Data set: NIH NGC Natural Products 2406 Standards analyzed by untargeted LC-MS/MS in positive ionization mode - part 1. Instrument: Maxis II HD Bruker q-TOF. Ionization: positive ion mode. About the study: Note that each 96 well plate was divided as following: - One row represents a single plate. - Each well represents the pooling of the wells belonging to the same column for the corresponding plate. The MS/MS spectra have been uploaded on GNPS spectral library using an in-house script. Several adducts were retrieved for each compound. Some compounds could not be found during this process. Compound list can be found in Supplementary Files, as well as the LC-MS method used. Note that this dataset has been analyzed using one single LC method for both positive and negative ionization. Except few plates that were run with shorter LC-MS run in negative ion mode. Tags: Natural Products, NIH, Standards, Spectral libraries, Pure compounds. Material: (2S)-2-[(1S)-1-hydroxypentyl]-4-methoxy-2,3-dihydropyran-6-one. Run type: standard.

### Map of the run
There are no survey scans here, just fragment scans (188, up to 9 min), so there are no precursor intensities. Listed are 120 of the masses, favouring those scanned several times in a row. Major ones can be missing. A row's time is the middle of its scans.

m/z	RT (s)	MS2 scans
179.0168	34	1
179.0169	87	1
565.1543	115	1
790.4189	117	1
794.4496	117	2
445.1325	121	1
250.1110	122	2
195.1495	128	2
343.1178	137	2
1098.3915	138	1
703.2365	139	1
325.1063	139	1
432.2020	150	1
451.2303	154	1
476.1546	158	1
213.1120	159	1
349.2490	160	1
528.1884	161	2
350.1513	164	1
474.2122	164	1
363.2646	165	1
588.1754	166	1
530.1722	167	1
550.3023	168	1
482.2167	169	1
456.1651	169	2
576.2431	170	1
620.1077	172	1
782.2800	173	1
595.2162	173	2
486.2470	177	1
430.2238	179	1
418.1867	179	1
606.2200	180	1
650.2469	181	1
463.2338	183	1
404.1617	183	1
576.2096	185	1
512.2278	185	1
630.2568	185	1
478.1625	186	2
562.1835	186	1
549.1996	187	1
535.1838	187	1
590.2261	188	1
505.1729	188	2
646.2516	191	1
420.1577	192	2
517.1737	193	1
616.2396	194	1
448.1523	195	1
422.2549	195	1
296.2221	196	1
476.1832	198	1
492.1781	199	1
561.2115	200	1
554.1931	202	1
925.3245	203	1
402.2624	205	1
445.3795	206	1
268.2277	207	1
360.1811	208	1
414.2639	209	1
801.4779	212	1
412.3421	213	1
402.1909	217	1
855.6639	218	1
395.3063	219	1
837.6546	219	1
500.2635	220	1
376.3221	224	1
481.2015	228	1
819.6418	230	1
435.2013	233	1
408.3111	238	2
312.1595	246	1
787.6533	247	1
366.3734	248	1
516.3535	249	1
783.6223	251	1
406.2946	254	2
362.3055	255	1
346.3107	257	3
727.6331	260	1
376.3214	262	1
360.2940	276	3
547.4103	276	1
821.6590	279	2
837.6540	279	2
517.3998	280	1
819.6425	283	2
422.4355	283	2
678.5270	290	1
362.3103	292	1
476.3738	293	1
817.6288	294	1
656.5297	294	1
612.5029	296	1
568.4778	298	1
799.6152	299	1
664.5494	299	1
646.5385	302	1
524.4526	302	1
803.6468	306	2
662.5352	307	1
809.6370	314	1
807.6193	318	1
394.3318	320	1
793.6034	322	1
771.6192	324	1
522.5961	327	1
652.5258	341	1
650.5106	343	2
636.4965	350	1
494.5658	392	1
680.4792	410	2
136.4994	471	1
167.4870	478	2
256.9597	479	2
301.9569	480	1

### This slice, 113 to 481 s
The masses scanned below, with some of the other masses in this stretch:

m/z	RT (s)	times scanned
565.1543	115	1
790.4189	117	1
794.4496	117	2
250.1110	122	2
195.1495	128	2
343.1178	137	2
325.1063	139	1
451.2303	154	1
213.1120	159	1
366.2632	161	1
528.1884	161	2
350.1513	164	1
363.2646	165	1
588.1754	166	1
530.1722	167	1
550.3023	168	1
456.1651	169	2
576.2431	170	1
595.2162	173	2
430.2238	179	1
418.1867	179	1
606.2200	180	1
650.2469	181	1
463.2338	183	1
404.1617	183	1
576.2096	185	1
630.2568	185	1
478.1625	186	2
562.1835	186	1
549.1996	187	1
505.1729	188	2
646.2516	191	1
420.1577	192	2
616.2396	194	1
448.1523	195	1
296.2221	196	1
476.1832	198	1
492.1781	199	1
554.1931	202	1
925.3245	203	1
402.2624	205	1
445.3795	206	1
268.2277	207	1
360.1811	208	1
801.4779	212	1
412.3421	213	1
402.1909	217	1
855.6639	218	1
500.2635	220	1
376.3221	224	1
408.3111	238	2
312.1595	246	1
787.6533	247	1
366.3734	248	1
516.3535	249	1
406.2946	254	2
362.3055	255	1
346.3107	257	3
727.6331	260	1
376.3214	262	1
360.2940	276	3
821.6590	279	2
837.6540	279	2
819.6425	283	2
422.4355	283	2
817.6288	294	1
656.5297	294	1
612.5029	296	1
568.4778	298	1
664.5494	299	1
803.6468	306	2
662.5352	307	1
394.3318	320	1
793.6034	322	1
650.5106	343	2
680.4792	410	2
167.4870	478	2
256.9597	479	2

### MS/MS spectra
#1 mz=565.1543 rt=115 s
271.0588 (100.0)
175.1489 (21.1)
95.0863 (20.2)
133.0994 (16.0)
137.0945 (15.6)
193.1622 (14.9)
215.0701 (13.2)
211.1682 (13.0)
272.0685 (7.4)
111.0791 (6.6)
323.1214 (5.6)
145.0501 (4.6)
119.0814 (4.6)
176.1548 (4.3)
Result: C26H29O14+; most likely C26H28O14 as [M+H]+. No structure assigned. Confidence 1.00.
Assigned peaks: 271.0588: C15H11O5+; 215.0701: C13H11O3+; 175.1489: C13H19+; 145.0501: C6H9O4+; 137.0945: C9H13O+; 133.0994: C10H13+; 111.0791: C7H11O+; 95.0863: C7H11+
Chance of each structure for C26H28O14 [M+H]+: 0.27 Apiin, O=c1cc(-c2ccc(O)cc2)oc2cc(OC3OC(CO)C(O)C(O)C3OC3OCC(O)(CO)C3O)cc(O)c12; 0.73 not listed

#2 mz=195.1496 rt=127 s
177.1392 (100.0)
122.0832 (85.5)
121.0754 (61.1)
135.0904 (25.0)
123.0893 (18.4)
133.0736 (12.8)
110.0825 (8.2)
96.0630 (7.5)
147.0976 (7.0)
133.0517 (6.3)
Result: Composition C11H19N2O+; not identified further. Confidence 0.99. Class: Diazines.
Assigned peaks: 177.1392: C11H17N2+ (H2O lost); 135.0904: C8H11N2+ (C3H8O lost); 121.0754: C7H9N2+ (C4H10O lost)

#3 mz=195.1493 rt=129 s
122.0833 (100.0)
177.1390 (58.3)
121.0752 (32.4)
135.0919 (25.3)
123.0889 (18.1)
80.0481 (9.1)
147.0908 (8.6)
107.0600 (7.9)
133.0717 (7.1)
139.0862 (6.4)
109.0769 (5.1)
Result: Composition C11H19N2O+; not identified further. Confidence 0.99. Class: Diazines.
Assigned peaks: 177.1390: C11H17N2+ (H2O lost); 147.0908: C9H11N2+; 139.0862: C7H11N2O+ (C4H8 lost); 135.0919: C8H11N2+ (C3H8O lost); 121.0752: C7H9N2+ (C4H10O lost); 109.0769: C6H9N2+ (C5H10O lost); 107.0600: C6H7N2+ (C5H12O lost); 80.0481: C5H6N+

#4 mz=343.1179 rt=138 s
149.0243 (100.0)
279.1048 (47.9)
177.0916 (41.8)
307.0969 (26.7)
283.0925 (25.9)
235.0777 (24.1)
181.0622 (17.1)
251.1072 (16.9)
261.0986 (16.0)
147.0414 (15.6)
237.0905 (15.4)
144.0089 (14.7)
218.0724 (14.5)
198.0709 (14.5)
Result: C19H19O6+; most likely C19H18O6 as [M+H]+. No structure assigned. Confidence 0.82.
Assigned peaks: 307.0969: C19H15O4+ (2 H2O lost); 279.1048: C18H15O3+ (CH2O2 + H2O lost); 251.1072: C17H15O2+ (C2H4O4 lost); 237.0905: C16H13O2+; 235.0777: C16H11O2+; 177.0916: C11H13O2+; 149.0243: C8H5O3+
Chance of each structure for C19H18O6 [M+H]+: 0.32 Elmycin B, CC1CC(=O)C2=C(C1)C1OC1C1(O)C2C(=O)c2cccc(O)c2C1O; 0.04 CC1=CC(=O)C2C(C1)C1OC1C1(O)C(O)c3c(O)cccc3C(=O)C21; 0.64 not listed

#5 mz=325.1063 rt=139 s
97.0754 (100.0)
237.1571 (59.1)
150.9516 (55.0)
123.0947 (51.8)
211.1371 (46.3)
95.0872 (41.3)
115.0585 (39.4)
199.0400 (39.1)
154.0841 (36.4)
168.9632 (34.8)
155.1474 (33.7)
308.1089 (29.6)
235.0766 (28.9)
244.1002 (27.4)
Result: Tentative composition C19H17O5+. Another ion of the same compound would help confirm this.

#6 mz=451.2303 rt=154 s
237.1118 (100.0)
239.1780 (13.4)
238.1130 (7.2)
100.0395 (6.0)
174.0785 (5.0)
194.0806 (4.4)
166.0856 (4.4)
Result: Tentative composition C22H36NaO8+. Confidence 0.68.

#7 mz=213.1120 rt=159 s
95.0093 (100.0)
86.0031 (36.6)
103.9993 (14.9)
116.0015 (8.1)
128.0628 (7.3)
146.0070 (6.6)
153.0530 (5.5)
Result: Tentative composition C11H17O4+. Another ion of the same compound would help confirm this. Much of the strong signal is not assigned to this ion.

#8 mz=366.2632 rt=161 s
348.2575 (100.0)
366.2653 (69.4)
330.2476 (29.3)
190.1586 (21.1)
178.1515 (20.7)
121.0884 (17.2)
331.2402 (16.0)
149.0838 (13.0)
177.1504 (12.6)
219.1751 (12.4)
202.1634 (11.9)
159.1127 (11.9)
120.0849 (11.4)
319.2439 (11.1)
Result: Tentative composition C21H36NO4+. Confidence 0.57.
Assigned peaks: 366.2653: precursor; 348.2575: C21H34NO3+ (H2O lost); 219.1751: C15H23O+; 190.1586: C13H20N+; 177.1504: C9H21O3+

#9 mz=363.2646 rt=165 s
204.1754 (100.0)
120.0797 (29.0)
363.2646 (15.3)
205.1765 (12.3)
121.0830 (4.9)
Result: C21H35N2O3+; most likely C21H34N2O3 as [M+H]+. No structure assigned. Confidence 0.96. Class: Carboxylic acids and derivatives.
Assigned peaks: 363.2646: precursor; 204.1754: C14H22N+; 120.0797: C8H10N+
Chance of each structure for C21H34N2O3 [M+H]+: 0.12 CCCCCCNC(Cc1ccccc1)C(=O)NC(CC(C)C)C(=O)O (in silico); 0.88 not listed

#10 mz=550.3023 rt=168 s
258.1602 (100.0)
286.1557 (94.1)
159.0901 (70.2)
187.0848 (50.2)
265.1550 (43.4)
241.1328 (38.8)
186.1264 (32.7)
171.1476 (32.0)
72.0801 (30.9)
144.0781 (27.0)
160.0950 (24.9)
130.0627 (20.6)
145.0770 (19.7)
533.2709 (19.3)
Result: Tentatively Psegynamide A, CC(C)C(NC(=O)C(N)Cc1c[nH]c2ccccc12)C(=O)NC(C(=O)NC(Cc1ccccc1)C(=O)O)C(C)C or a related isomer (C30H39N5O5, [M+H]+). Confidence 0.52. Class: Polypeptides.
Assigned peaks: 533.2709: C30H37N4O5+ (NH3 lost); 265.1550: C14H21N2O3+; 258.1602: C15H20N3O+; 241.1328: C15H17N2O+; 186.1264: C13H16N+; 159.0901: C10H11N2+; 145.0770: C9H9N2+; 72.0801: C4H10N+

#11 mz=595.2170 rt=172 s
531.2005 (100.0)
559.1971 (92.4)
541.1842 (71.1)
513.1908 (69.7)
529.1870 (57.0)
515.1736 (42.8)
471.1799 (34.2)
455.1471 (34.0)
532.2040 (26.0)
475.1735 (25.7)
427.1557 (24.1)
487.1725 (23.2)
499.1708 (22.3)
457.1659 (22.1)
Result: Tentative composition C32H35O11+. Confidence 0.57.
Assigned peaks: 559.1971: C32H31O9+ (2 H2O lost); 541.1842: C32H29O8+ (3 H2O lost); 531.2005: C31H31O8+ (CH2O2 + H2O lost); 529.1870: C31H29O8+; 515.1736: C30H27O8+; 513.1908: C31H29O7+; 499.1708: C30H27O7+; 487.1725: C29H27O7+; 475.1735: C28H27O7+; 471.1799: C29H27O6+

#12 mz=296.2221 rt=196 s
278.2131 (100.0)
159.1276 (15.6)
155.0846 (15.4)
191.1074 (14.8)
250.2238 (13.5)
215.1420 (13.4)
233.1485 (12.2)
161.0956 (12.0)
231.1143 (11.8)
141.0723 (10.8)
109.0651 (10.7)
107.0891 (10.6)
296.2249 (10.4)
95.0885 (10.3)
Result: Tentative composition C17H30NO3+. Confidence 0.89.
Assigned peaks: 296.2249: precursor; 278.2131: C17H28NO2+ (H2O lost); 215.1420: C15H19O+; 161.0956: C11H13O+; 155.0846: C12H11+; 109.0651: C7H9O+

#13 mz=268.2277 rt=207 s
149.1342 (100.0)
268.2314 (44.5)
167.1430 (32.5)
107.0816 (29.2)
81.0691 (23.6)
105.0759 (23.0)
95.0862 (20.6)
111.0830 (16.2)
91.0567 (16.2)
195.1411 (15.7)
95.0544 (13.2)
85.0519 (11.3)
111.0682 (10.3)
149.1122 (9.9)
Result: Tentative composition C16H30NO2+. Confidence 0.59.
Assigned peaks: 167.1430: C11H19O+; 149.1342: C11H17+; 95.0862: C7H11+; 81.0691: C6H9+

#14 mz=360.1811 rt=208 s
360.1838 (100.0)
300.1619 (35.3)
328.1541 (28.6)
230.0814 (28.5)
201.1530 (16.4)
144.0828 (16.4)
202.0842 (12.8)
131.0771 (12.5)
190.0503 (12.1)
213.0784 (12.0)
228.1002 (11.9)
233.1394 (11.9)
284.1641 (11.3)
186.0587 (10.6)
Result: Tentative composition C20H26NO5+. Confidence 0.61.
Assigned peaks: 360.1838: precursor; 328.1541: C19H22NO4+ (CH4O lost); 300.1619: C18H22NO3+ (C2H4O2 lost); 284.1641: C18H22NO2+ (C2H4O3 lost); 233.1394: C11H21O5+; 230.0814: C13H12NO3+; 228.1002: C14H14NO2+; 190.0503: C10H8NO3+

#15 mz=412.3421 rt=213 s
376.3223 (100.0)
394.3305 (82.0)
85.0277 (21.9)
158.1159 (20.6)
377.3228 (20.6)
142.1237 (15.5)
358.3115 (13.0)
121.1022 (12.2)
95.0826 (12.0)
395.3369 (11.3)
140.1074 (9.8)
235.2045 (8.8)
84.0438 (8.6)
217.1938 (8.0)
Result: Tentative composition C24H46NO4+. Confidence 0.85.
Assigned peaks: 394.3305: C24H44NO3+ (H2O lost); 376.3223: C24H42NO2+ (2 H2O lost); 358.3115: C24H40NO+ (3 H2O lost); 235.2045: C16H27O+; 217.1938: C16H25+; 158.1159: C8H16NO2+; 142.1237: C8H16NO+; 140.1074: C8H14NO+; 121.1022: C9H13+; 85.0277: C4H5O2+; 84.0438: C4H6NO+

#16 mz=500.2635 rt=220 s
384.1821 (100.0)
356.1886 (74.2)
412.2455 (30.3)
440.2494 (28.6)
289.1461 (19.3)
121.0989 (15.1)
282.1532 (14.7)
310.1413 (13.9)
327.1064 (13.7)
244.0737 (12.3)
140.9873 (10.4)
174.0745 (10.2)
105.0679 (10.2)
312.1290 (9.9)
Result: Tentatively CC(C)=CCCC(C)=CCCC(C)=CCc1c(O)cc2c(c1O)CN(C(CCC(=O)O)C(=O)O)C2=O (C28H37NO7, [M+H]+). Confidence 0.65. Class: Carboxylic acids and derivatives. This scan alone may not settle the call.
Assigned peaks: 384.1821: C22H26NO5+; 356.1886: C21H26NO4+; 282.1532: C11H24NO7+; 244.0737: C17H10NO+; 174.0745: C7H12NO4+
Chance of each structure for C28H37NO7 [M+H]+: 0.65 CC(C)=CCCC(C)=CCCC(C)=CCc1c(O)cc2c(c1O)CN(C(CCC(=O)O)C(=O)O)C2=O; 0.35 not listed

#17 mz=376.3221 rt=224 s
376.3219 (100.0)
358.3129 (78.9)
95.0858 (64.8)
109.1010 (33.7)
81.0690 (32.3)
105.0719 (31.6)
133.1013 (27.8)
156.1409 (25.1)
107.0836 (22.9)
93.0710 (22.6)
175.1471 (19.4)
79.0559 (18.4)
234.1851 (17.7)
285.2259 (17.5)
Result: Composition C24H42NO2+; not identified further. Confidence 0.98.
Assigned peaks: 376.3219: precursor; 358.3129: C24H40NO+ (H2O lost); 234.1851: C15H24NO+; 175.1471: C13H19+; 133.1013: C10H13+; 109.1010: C8H13+; 95.0858: C7H11+; 93.0710: C7H9+; 81.0690: C6H9+; 79.0559: C6H7+
Chance of each structure for C24H41NO2 [M+H]+: 0.06 CC(CCC(N)=O)C1CCC2C3CCC4CC(O)CCC4(C)C3CCC12C; 0.94 not listed

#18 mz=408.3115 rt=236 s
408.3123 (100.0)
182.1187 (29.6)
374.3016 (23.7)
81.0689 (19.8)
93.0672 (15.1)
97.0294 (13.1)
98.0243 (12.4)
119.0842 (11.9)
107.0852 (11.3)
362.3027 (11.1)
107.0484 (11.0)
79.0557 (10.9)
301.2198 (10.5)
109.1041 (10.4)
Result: Composition C24H42NO4+; not identified further. Confidence 0.90.
Assigned peaks: 408.3123: precursor; 362.3027: C23H40NO2+ (CH2O2 lost); 182.1187: C10H16NO2+; 119.0842: C9H11+; 107.0852: C8H11+; 107.0484: C7H7O+; 98.0243: C4H4NO2+; 97.0294: C5H5O2+; 81.0689: C6H9+; 79.0557: C6H7+

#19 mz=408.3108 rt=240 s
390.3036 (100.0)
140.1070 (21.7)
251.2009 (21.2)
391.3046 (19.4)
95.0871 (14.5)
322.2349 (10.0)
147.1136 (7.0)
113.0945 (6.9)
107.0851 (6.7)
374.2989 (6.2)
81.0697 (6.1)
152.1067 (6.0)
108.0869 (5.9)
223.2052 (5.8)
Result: Composition C24H42NO4+; not identified further. Confidence 0.93.
Assigned peaks: 390.3036: C24H40NO3+ (H2O lost); 322.2349: C19H32NO3+ (C5H10O lost); 251.2009: C16H27O2+; 223.2052: C15H27O+; 152.1067: C9H14NO+; 140.1070: C8H14NO+; 113.0945: C7H13O+; 107.0851: C8H11+; 95.0871: C7H11+; 81.0697: C6H9+

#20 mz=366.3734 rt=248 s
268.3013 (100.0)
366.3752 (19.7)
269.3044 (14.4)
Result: C24H48NO+; most likely C24H47NO as [M+H]+. No structure assigned. Confidence 0.96.
Assigned peaks: 366.3752: precursor; 268.3013: C18H38N+ (C6H10O lost)
Chance of each structure for C24H47NO [M+H]+: 0.10 4-methyl-N-[(Z)-octadec-9-enyl]pentanamide, CCCCCCCCC=CCCCCCCCCNC(=O)CCC(C)C; 0.05 N-[(Z)-octadec-9-enyl]hexanamide, CCCCCCCCC=CCCCCCCCCNC(=O)CCCCC; 0.05 CCCCCCCCC=CCCCCCCCCNC(=O)CC(C)CC (in silico); 0.05 CCCCCCCCC=CCCCCCCCCNC(=O)C(C)C(C)C (in silico); 0.75 not listed

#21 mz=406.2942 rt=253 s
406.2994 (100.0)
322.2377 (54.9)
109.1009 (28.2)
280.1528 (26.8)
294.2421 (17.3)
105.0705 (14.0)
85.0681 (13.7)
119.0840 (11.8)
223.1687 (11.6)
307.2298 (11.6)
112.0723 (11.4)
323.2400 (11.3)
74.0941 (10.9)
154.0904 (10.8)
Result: Tentative composition C24H40NO4+. Confidence 0.84.
Assigned peaks: 406.2994: precursor; 322.2377: C19H32NO3+ (C5H8O lost); 294.2421: C18H32NO2+; 280.1528: C15H22NO4+; 223.1687: C14H23O2+; 119.0840: C9H11+; 109.1009: C8H13+; 105.0705: C8H9+
Chance of each structure for C24H39NO4 [M+H]+: 0.15 Cassaine, CC1C(=CC(=O)OCCN(C)C)CCC2C1C(=O)CC1C(C)(C)C(O)CCC21C; 0.85 not listed

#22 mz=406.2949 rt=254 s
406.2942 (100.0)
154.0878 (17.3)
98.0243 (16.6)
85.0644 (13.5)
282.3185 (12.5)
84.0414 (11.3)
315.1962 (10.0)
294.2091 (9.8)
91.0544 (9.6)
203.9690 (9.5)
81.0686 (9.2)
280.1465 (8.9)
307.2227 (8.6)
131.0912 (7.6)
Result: Tentative composition C24H40NO4+. This scan alone may not settle the call.

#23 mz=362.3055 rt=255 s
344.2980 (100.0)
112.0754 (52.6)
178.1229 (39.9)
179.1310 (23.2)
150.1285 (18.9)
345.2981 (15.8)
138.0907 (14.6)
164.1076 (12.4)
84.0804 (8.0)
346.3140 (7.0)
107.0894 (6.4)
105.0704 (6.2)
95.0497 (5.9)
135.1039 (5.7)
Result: Tentative composition C23H40NO2+. Confidence 0.76.
Assigned peaks: 344.2980: C23H38NO+ (H2O lost); 178.1229: C11H16NO+; 164.1076: C10H14NO+; 150.1285: C10H16N+; 138.0907: C8H12NO+; 112.0754: C6H10NO+; 105.0704: C8H9+; 95.0497: C6H7O+; 84.0804: C5H10N+

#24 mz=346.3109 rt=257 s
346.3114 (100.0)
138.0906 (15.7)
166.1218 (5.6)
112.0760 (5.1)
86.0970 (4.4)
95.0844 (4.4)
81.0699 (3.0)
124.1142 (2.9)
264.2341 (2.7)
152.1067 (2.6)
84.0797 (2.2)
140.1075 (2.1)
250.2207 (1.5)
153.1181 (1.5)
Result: A weak lead: FA 18:3 amide of piperidine, C23H39NO, [M+H]+. Confidence 0.72.
Assigned peaks: 346.3114: precursor; 264.2341: C17H30NO+ (C6H10 lost); 166.1218: C10H16NO+; 152.1067: C9H14NO+; 140.1075: C8H14NO+; 138.0906: C8H12NO+; 112.0760: C6H10NO+; 95.0844: C7H11+; 86.0970: C5H12N+; 84.0797: C5H10N+; 81.0699: C6H9+

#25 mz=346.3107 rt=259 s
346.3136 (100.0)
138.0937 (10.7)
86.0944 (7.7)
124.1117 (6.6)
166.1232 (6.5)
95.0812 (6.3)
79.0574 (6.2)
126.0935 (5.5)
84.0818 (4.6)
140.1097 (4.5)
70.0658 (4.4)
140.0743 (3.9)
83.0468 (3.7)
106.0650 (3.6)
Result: Composition C23H40NO+; not identified further. This scan alone may not settle the call.

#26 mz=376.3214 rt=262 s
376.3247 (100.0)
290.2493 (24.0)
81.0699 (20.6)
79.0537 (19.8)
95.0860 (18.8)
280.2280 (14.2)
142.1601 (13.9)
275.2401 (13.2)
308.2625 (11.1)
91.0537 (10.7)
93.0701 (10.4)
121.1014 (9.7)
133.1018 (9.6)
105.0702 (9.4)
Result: C24H42NO2+; most likely C24H41NO2 as [M+H]+. No structure assigned. Confidence 0.74.
Assigned peaks: 376.3247: precursor; 290.2493: C19H32NO+ (C5H10O lost); 280.2280: C17H30NO2+ (C7H12 lost); 275.2401: C19H31O+; 142.1601: C9H20N+; 133.1018: C10H13+; 121.1014: C9H13+; 105.0702: C8H9+; 95.0860: C7H11+; 93.0701: C7H9+; 91.0537: C7H7+; 81.0699: C6H9+; 79.0537: C6H7+

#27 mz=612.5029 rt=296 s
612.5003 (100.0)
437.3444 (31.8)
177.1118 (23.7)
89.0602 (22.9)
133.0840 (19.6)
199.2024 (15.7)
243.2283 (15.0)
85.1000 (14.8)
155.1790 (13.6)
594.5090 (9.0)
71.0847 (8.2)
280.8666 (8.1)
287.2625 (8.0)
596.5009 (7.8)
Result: Tentative composition C32H70NO9+. This scan alone may not settle the call. Confidence 0.71.
Assigned peaks: 612.5003: precursor; 437.3444: C23H49O7+; 155.1790: C11H23+; 85.1000: C6H13+; 71.0847: C5H11+

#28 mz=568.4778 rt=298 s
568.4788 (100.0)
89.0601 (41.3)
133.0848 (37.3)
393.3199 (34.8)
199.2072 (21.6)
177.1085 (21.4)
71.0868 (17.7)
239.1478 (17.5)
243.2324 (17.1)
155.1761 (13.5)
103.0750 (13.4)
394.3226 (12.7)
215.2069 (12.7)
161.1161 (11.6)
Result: Tentative composition C30H66NO8+. Confidence 0.75.
Assigned peaks: 568.4788: precursor; 393.3199: C21H45O6+; 243.2324: C15H31O2+; 239.1478: C10H23O6+; 199.2072: C13H27O+; 161.1161: C8H17O3+; 103.0750: C5H11O2+; 71.0868: C5H11+

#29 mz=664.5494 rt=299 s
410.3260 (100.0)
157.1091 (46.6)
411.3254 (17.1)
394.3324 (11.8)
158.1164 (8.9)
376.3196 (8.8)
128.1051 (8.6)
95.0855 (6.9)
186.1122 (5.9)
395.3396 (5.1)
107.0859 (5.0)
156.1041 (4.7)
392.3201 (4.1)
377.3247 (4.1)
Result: Tentative composition C40H74NO6+. Confidence 0.59.
Assigned peaks: 410.3260: C24H44NO4+; 394.3324: C24H44NO3+; 392.3201: C24H42NO3+; 376.3196: C24H42NO2+; 186.1122: C9H16NO3+; 158.1164: C8H16NO2+; 128.1051: C7H14NO+; 107.0859: C8H11+; 95.0855: C7H11+

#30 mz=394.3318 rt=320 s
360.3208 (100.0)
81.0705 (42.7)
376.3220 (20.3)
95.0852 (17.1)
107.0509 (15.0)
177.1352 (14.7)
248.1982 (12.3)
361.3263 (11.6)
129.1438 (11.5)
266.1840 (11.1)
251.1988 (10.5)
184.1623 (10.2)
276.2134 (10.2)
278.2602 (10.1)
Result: Tentative composition C24H44NO3+. Much of the strong signal is not assigned to this ion.

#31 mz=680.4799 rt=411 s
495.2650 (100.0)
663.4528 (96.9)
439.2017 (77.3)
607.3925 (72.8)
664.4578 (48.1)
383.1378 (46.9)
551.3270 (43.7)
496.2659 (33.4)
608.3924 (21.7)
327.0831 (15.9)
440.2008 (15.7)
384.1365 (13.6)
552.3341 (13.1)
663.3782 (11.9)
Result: Composition C42H67NO4P+; not identified further. Confidence 0.94. Class: Organic phosphoric acids and derivatives.
Assigned peaks: 663.4528: C42H64O4P+ (NH3 lost); 608.3924: C37H55NO4P+ (C5H12 lost); 607.3925: C38H56O4P+ (C4H11N lost); 551.3270: C34H48O4P+; 495.2650: C30H40O4P+; 440.2008: C25H31NO4P+; 439.2017: C26H32O4P+; 384.1365: C21H23NO4P+; 383.1378: C22H24O4P+

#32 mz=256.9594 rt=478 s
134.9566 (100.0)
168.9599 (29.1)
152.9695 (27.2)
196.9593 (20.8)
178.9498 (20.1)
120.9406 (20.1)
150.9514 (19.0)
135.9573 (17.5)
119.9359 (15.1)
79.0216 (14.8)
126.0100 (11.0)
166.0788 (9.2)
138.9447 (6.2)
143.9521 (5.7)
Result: Likely inorganic or metal-containing ion. Confidence 0.80.

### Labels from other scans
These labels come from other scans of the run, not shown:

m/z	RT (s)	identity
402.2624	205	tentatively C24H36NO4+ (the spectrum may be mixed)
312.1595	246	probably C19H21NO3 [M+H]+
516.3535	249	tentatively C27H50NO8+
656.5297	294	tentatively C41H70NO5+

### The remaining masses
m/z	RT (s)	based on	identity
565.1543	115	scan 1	probably C26H28O14 [M+H]+
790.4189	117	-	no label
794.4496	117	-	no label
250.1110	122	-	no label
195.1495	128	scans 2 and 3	C11H19N2O+
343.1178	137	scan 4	probably C19H18O6 [M+H]+
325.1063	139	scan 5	tentatively C19H17O5+
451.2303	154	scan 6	tentatively C22H36NaO8+
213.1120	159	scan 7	tentatively C11H17O4+ (the spectrum may be mixed)
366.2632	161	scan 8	tentatively C21H36NO4+
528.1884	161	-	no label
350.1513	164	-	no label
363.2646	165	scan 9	probably C21H34N2O3 [M+H]+
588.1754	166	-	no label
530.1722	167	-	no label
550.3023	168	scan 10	tentatively Psegynamide A or an isomer, C30H39N5O5 [M+H]+
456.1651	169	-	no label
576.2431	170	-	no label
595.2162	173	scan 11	tentatively C32H35O11+
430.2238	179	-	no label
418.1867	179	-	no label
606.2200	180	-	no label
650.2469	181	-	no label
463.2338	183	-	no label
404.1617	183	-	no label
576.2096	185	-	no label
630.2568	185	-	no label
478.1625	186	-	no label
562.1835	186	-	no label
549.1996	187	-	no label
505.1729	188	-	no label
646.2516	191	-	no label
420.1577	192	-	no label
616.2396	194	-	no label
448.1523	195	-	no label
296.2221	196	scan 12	tentatively C17H30NO3+
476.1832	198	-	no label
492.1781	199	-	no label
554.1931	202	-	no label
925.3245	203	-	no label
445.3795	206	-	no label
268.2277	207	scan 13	tentatively C16H30NO2+
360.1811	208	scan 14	tentatively C20H26NO5+
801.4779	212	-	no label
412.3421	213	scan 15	tentatively C24H46NO4+
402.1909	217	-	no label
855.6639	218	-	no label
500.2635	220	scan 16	tentatively CC(C)=CCCC(C)=CCCC(C)=CCc1c(O)cc2c(c1O)CN(C(CCC(=O)O)C(=O)O)C2=O, C28H37NO7 [M+H]+
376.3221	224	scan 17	C24H42NO2+
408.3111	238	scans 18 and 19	C24H42NO4+
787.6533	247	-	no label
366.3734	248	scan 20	probably C24H47NO [M+H]+
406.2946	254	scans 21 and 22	tentatively C24H40NO4+
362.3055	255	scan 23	tentatively C23H40NO2+
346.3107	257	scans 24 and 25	tentatively FA 18:3 amide of piperidine, C23H39NO [M+H]+
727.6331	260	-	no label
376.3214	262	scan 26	probably C24H41NO2 [M+H]+
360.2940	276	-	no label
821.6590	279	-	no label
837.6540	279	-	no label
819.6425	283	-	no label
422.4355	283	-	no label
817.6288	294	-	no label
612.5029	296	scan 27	tentatively C32H70NO9+
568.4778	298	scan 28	tentatively C30H66NO8+
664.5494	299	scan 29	tentatively C40H74NO6+
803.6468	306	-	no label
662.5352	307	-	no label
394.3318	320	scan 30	tentatively C24H44NO3+ (the spectrum may be mixed)
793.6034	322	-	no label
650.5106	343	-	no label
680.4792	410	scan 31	C42H67NO4P+
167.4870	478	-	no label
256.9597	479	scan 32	probably an inorganic or metal-containing ion